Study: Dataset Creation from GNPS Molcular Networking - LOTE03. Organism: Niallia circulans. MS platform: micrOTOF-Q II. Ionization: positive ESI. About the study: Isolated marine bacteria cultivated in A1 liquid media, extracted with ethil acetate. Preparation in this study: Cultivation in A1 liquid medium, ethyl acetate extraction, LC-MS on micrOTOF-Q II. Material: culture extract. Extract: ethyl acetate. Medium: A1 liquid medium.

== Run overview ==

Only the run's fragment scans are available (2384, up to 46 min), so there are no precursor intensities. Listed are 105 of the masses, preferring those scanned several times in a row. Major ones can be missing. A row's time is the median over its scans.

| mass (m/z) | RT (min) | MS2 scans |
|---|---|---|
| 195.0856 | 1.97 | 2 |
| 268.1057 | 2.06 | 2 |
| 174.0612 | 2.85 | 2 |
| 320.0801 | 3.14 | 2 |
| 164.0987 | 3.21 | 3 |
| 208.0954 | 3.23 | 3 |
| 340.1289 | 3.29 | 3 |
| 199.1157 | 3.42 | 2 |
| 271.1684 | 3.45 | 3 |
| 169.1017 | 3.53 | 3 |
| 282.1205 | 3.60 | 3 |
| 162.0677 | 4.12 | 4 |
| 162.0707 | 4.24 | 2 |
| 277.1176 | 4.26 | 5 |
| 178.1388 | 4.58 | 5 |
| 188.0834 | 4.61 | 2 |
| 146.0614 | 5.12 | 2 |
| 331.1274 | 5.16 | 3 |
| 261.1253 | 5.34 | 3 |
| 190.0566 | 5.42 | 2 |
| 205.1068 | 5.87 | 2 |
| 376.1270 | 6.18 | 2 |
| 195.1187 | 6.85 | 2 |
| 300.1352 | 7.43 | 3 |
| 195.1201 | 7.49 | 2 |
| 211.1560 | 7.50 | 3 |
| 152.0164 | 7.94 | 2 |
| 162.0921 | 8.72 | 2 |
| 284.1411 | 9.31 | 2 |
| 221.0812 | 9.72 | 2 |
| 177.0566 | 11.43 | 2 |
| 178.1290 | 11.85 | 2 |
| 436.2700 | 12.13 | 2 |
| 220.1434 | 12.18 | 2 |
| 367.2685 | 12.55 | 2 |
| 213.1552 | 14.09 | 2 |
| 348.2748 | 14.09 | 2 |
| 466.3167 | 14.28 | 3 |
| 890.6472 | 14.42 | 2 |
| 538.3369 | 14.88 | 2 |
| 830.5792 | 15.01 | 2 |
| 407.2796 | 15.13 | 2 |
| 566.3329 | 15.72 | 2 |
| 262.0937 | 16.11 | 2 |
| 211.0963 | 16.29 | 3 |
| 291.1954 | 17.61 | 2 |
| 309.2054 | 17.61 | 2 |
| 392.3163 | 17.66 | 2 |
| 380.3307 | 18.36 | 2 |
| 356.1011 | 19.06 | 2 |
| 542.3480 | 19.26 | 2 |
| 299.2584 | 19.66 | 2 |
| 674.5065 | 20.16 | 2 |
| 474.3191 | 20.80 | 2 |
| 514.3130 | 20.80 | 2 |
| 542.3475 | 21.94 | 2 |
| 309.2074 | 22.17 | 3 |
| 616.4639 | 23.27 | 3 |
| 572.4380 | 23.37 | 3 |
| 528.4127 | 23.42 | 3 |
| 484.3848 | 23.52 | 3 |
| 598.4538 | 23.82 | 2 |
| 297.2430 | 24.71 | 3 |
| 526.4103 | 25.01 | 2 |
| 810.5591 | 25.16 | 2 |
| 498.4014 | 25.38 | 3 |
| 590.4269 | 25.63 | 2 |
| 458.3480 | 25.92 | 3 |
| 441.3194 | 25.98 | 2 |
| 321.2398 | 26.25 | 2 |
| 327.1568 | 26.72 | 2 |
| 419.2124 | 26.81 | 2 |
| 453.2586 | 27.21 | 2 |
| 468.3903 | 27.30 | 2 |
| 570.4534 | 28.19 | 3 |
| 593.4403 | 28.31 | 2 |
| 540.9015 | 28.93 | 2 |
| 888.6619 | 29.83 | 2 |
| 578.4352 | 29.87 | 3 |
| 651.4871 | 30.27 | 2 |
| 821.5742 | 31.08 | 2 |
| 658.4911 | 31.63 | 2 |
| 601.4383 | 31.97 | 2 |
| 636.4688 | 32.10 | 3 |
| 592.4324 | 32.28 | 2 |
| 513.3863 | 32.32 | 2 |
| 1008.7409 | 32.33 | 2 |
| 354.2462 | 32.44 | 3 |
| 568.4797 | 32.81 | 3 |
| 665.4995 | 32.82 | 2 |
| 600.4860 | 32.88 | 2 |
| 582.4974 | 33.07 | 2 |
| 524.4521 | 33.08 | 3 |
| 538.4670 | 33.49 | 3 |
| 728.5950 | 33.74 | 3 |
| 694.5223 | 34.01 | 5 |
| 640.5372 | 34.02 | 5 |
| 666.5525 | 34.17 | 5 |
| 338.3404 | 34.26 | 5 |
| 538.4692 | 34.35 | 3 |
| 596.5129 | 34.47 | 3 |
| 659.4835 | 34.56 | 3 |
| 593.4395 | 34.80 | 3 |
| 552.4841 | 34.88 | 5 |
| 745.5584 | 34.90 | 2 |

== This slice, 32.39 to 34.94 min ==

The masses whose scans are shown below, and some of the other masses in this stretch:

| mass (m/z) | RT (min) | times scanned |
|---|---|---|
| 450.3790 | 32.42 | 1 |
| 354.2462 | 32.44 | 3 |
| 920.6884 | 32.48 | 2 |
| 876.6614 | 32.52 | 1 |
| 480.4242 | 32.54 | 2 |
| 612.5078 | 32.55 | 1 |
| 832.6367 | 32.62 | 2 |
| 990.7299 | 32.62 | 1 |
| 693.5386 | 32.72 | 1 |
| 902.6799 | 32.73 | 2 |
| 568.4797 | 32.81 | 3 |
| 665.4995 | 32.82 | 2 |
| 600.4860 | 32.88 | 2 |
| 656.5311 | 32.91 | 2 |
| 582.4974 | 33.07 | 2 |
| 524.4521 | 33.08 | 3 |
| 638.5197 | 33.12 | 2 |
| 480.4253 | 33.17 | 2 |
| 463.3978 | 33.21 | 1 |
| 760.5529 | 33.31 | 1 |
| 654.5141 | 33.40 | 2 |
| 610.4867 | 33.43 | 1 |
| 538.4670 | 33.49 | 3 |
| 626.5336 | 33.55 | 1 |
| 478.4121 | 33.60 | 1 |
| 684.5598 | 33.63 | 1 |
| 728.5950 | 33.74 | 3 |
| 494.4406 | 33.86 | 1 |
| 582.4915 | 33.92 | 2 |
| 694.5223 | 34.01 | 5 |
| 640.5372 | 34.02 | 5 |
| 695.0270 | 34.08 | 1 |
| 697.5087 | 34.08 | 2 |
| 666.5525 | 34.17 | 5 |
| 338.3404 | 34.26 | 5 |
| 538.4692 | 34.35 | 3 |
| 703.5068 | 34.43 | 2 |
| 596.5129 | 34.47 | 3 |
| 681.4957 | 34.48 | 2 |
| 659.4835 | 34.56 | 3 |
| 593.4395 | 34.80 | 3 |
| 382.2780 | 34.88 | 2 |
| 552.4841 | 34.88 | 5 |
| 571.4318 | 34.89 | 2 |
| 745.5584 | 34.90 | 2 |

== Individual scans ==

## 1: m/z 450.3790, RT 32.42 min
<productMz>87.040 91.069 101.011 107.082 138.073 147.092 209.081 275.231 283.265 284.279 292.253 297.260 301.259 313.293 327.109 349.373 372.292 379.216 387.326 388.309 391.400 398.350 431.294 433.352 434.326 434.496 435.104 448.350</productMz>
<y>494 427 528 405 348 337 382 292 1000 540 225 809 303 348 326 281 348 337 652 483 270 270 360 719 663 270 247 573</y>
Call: Precursor loses NH3 to 433.352. No formula scored well. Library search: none.

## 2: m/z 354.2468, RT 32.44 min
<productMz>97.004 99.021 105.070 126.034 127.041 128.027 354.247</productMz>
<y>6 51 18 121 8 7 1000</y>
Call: Tentative composition C20H36NO2S+.

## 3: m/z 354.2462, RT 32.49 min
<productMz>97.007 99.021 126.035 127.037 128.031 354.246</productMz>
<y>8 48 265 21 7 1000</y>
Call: Tentative composition C20H36NO2S+. This scan alone may not settle the call.

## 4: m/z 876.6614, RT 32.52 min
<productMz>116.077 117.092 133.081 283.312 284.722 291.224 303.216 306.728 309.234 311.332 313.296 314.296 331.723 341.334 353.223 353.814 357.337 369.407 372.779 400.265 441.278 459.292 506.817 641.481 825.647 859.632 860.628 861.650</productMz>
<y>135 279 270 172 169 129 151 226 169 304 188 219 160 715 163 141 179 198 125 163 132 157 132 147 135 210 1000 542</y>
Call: Precursor loses NH3 to 859.632. Small ions: 117.092 C6H13O2+. No formula scored well. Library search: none.

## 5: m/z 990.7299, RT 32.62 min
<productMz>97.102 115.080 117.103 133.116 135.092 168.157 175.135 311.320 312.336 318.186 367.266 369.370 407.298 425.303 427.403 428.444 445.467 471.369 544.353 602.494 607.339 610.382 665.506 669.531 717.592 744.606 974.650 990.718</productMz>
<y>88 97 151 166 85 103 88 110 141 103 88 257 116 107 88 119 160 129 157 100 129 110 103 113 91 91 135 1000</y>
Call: Small ions: 135.092 C8H11N2+, 117.103 C5H13N2O+, 97.102 C7H13+. No formula scored well. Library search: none.

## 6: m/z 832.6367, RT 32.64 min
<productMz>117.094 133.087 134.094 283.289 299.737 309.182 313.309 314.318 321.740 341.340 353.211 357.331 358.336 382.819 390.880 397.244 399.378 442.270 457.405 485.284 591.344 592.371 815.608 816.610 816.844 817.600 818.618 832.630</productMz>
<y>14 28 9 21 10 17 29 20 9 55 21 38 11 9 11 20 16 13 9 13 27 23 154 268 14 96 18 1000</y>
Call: Tentative composition C42H90NO14+. This scan alone may not settle the call. Confidence 0.79.
Annotated peaks:
- m/z 313.309 C20H41O2+
- m/z 341.340 C22H45O2+
- m/z 353.211 C23H29O3+
- m/z 397.244 C18H37O9+
- m/z 815.608 C42H87O14+
- m/z 816.610 C41H86NO14+
- m/z 832.630 C42H90NO14+ (precursor)

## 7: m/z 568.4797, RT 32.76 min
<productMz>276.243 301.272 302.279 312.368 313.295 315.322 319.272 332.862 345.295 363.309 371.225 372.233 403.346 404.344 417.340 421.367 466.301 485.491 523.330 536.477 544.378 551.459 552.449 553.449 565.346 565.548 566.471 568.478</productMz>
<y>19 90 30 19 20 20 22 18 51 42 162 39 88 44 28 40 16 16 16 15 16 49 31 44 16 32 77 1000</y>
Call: Tentative composition C30H66NO8+. This scan alone may not settle the call.

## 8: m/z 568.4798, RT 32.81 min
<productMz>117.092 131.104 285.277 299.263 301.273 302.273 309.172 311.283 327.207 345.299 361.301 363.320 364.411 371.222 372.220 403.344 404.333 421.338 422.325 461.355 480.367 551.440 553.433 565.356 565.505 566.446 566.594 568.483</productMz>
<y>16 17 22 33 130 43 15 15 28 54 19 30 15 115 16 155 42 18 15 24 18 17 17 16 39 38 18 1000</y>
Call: Tentative composition C30H66NO8+. This scan alone may not settle the call.

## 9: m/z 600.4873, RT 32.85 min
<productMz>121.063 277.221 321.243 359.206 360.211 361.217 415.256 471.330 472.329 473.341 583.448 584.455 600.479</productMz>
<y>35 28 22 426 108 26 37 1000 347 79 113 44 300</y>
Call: Tentative formulas, best first: C34H66NO7+, score 0.15. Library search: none.

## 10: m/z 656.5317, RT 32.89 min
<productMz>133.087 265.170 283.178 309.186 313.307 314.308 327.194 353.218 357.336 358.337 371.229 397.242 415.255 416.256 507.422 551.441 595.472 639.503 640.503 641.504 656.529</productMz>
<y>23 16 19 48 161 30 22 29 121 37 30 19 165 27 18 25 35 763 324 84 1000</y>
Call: Tentative composition C34H74NO10+. Confidence 0.83. Likely class: Organooxygen compounds.
Annotated peaks:
- m/z 357.336 C22H45O3+
- m/z 415.255 C18H39O10+
- m/z 639.503 C34H71O10+
- m/z 640.503 C33H70NO10+
- m/z 656.529 C34H74NO10+ (precursor)

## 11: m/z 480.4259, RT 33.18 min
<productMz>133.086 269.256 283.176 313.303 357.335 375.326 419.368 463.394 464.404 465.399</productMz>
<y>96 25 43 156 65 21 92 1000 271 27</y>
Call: Ion formula C26H58NO6+; adduct and structure open. This scan alone may not settle the call.

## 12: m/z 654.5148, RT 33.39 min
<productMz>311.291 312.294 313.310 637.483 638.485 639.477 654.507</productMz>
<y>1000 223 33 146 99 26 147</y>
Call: Tentative composition C34H72NO10+. This scan alone may not settle the call. Some main peaks are unassigned, so the spectrum may be mixed.

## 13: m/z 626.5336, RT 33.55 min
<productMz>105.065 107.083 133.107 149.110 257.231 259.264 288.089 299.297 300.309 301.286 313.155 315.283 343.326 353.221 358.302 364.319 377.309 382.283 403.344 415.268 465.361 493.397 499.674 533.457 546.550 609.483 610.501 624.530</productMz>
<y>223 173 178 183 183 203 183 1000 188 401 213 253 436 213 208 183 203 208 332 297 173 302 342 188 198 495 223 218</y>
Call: Small ions: 105.065 C3H9N2O2+. No formula scored well. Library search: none.

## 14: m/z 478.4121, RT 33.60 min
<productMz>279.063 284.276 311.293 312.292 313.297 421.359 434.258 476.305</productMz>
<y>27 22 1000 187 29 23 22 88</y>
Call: Ion formula C26H56NO6+; adduct and structure open. Some main peaks are unassigned, so the spectrum may be mixed.

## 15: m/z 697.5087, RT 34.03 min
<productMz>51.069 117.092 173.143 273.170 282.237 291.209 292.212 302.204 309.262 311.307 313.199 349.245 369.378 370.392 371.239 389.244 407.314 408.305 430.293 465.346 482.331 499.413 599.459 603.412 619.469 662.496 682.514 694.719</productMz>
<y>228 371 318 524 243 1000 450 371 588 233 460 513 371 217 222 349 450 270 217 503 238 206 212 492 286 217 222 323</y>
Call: Tentative composition C42H70N2O4P+. This ion alone may not settle the call.

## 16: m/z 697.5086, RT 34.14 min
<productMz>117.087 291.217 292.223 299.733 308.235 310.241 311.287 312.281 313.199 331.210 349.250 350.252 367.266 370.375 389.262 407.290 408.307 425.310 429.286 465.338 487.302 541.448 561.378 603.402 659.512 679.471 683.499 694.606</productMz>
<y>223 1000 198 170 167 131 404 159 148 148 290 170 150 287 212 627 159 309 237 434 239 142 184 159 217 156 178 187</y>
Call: Tentative composition C42H70N2O4P+. This ion alone may not settle the call.

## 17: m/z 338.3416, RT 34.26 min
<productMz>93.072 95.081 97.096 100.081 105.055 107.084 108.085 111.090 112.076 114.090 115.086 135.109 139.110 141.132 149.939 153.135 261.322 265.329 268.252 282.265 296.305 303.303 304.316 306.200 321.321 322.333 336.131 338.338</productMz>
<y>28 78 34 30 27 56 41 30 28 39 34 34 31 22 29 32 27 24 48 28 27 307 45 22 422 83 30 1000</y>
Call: Small ions: 115.086 C5H11N2O+, 105.055 C4H9O3+. No formula scored well. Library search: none.

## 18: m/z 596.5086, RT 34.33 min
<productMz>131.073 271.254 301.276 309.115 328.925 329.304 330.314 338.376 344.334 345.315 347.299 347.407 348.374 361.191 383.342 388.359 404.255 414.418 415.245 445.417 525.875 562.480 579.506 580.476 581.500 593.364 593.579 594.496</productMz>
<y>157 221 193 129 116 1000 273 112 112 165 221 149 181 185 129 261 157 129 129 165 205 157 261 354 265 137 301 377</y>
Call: Tentative formulas, best first: C36H70NO3S+, score 0.45. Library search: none.

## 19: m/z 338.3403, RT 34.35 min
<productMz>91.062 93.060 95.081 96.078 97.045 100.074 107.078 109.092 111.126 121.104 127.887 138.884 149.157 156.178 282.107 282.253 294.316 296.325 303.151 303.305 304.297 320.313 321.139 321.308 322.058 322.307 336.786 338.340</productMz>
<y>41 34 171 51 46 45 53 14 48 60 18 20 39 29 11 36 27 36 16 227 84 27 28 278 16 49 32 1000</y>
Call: Tentative composition C22H44NO+. This scan alone may not settle the call.

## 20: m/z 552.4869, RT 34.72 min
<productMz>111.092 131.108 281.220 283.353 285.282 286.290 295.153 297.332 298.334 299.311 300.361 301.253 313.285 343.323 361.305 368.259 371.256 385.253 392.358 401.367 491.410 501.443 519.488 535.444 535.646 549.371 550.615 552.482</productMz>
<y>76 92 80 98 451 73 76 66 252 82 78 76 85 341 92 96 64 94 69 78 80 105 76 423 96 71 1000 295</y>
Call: Small ions: 131.108 C7H15O2+, 111.092 C6H11N2+. No formula scored well. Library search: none.

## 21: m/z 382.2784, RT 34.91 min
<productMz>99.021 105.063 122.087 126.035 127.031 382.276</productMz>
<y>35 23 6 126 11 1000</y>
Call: Tentative composition C22H40NO2S+. This scan alone may not settle the call.

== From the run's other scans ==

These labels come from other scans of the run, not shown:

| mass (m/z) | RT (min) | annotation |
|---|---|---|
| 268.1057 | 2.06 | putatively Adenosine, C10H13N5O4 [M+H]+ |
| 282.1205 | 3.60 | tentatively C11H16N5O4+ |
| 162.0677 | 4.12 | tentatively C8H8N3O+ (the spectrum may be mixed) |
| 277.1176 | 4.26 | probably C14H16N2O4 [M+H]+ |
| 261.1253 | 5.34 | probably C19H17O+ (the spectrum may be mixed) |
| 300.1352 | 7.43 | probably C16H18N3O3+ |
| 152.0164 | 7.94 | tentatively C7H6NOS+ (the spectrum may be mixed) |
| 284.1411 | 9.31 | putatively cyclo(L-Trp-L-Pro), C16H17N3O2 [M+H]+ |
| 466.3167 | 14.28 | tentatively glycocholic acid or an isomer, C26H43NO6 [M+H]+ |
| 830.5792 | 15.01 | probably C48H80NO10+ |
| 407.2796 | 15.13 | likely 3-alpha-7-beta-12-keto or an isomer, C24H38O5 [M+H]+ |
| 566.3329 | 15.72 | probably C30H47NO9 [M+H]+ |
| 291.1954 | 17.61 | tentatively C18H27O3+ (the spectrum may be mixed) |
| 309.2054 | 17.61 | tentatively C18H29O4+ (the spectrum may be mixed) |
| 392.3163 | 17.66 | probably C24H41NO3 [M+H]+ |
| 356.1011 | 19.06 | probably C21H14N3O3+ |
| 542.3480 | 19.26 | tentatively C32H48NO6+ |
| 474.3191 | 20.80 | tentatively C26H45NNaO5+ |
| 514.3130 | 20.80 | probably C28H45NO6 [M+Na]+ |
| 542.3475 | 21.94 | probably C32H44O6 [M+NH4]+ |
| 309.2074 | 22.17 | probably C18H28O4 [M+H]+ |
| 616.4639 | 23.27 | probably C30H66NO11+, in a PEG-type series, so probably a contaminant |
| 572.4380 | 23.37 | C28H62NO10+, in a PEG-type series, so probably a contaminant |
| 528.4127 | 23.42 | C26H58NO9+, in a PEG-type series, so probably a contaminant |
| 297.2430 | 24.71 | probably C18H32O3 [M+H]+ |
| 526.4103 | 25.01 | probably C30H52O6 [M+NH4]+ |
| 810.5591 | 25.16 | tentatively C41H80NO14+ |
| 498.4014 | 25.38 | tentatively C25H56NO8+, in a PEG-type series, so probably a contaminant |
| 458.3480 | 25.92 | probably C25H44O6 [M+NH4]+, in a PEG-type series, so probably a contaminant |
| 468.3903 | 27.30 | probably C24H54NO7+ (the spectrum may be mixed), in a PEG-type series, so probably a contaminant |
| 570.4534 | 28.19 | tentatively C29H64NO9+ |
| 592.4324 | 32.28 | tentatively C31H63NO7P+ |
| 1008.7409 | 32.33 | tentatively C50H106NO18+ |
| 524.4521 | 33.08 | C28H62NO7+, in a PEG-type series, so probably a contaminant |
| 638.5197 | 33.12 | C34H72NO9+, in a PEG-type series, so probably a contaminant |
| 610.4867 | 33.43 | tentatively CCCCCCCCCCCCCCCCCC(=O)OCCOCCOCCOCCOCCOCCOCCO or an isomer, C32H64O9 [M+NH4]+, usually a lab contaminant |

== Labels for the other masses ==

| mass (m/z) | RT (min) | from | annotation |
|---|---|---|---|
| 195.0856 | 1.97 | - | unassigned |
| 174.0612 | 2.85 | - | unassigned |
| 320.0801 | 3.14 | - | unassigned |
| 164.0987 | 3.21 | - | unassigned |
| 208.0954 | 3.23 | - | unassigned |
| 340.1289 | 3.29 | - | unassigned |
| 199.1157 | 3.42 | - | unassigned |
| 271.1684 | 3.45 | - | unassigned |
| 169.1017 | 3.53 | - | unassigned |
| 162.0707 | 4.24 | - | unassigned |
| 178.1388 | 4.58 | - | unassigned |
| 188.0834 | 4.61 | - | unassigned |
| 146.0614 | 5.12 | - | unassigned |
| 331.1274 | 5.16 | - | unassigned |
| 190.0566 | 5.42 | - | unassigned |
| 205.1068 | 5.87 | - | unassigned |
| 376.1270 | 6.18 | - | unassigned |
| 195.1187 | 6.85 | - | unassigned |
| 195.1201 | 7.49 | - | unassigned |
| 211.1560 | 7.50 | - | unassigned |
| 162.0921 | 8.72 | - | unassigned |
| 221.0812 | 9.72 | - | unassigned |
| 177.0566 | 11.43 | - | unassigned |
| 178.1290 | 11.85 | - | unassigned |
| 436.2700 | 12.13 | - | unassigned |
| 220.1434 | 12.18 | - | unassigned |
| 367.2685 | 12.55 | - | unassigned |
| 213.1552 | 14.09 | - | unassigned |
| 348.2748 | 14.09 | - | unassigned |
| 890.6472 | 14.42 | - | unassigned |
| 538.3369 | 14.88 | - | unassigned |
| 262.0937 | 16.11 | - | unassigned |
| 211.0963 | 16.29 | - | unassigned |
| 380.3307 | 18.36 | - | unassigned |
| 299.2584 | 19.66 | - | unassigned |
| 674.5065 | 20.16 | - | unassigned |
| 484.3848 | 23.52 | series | likely an ethoxylated polymer, one of a series 44.026 Da apart in neutral mass |
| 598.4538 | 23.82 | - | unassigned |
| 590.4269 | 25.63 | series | likely an ethoxylated polymer, one of a series 44.026 Da apart in neutral mass |
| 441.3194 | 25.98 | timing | probably [M+H]+ of the molecule that gives 458.3480 (C25H44O6), in a PEG-type series, so probably a contaminant |
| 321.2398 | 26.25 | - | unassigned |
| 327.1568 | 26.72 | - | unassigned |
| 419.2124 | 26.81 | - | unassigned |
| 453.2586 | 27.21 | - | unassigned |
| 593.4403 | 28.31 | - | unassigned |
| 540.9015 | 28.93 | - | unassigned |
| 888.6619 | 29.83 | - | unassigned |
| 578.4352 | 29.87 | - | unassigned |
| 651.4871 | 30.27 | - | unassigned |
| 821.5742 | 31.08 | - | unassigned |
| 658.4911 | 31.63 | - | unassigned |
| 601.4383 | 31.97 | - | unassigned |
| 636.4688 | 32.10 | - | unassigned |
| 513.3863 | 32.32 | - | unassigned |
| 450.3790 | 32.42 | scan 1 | unassigned |
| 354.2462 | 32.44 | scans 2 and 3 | tentatively C20H36NO2S+ |
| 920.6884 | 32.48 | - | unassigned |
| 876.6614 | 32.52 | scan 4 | unassigned |
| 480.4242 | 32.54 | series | likely an ethoxylated polymer, one of a series 44.026 Da apart in neutral mass |
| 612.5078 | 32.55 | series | likely an ethoxylated polymer, one of a series 44.026 Da apart in neutral mass |
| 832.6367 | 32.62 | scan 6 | tentatively C42H90NO14+ |
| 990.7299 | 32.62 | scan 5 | unassigned |
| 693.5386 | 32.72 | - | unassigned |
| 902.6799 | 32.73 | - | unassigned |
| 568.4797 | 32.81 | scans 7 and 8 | tentatively C30H66NO8+, in a PEG-type series, so probably a contaminant |
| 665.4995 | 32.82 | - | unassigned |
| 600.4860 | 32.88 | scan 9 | unassigned |
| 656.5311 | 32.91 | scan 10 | tentatively C34H74NO10+, in a PEG-type series, so probably a contaminant |
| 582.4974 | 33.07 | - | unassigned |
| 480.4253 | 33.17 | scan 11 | probably C26H58NO6+, in a PEG-type series, so probably a contaminant |
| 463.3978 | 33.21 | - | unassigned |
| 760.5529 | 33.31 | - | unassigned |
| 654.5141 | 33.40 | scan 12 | tentatively C34H72NO10+ (the spectrum may be mixed) |
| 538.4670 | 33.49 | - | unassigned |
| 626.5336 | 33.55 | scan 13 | unassigned |
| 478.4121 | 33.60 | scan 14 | probably C26H56NO6+ (the spectrum may be mixed) |
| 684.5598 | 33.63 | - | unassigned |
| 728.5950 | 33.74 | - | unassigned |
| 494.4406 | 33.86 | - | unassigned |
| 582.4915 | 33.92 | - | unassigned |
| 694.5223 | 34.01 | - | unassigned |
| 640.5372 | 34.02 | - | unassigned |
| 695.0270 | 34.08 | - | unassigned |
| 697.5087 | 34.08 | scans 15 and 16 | tentatively C42H70N2O4P+ |
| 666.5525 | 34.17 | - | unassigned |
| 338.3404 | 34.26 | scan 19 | tentatively C22H44NO+ |
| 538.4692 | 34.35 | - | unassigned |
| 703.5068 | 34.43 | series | likely an ethoxylated polymer, one of a series 44.026 Da apart in neutral mass |
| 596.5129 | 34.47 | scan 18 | unassigned |
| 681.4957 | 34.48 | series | likely an ethoxylated polymer, one of a series 44.026 Da apart in neutral mass |
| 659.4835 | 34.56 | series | likely an ethoxylated polymer, one of a series 44.026 Da apart in neutral mass |
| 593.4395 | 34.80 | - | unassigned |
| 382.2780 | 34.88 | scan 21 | tentatively C22H40NO2S+ |
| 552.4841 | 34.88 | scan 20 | unassigned |
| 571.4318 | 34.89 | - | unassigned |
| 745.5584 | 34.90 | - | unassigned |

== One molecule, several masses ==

- At 25.92 min, 2 masses probably come from one molecule, C25H44O6, in a PEG-type series, so probably a contaminant: 458.3480 [M+NH4]+ and 441.3194 [M+H]+.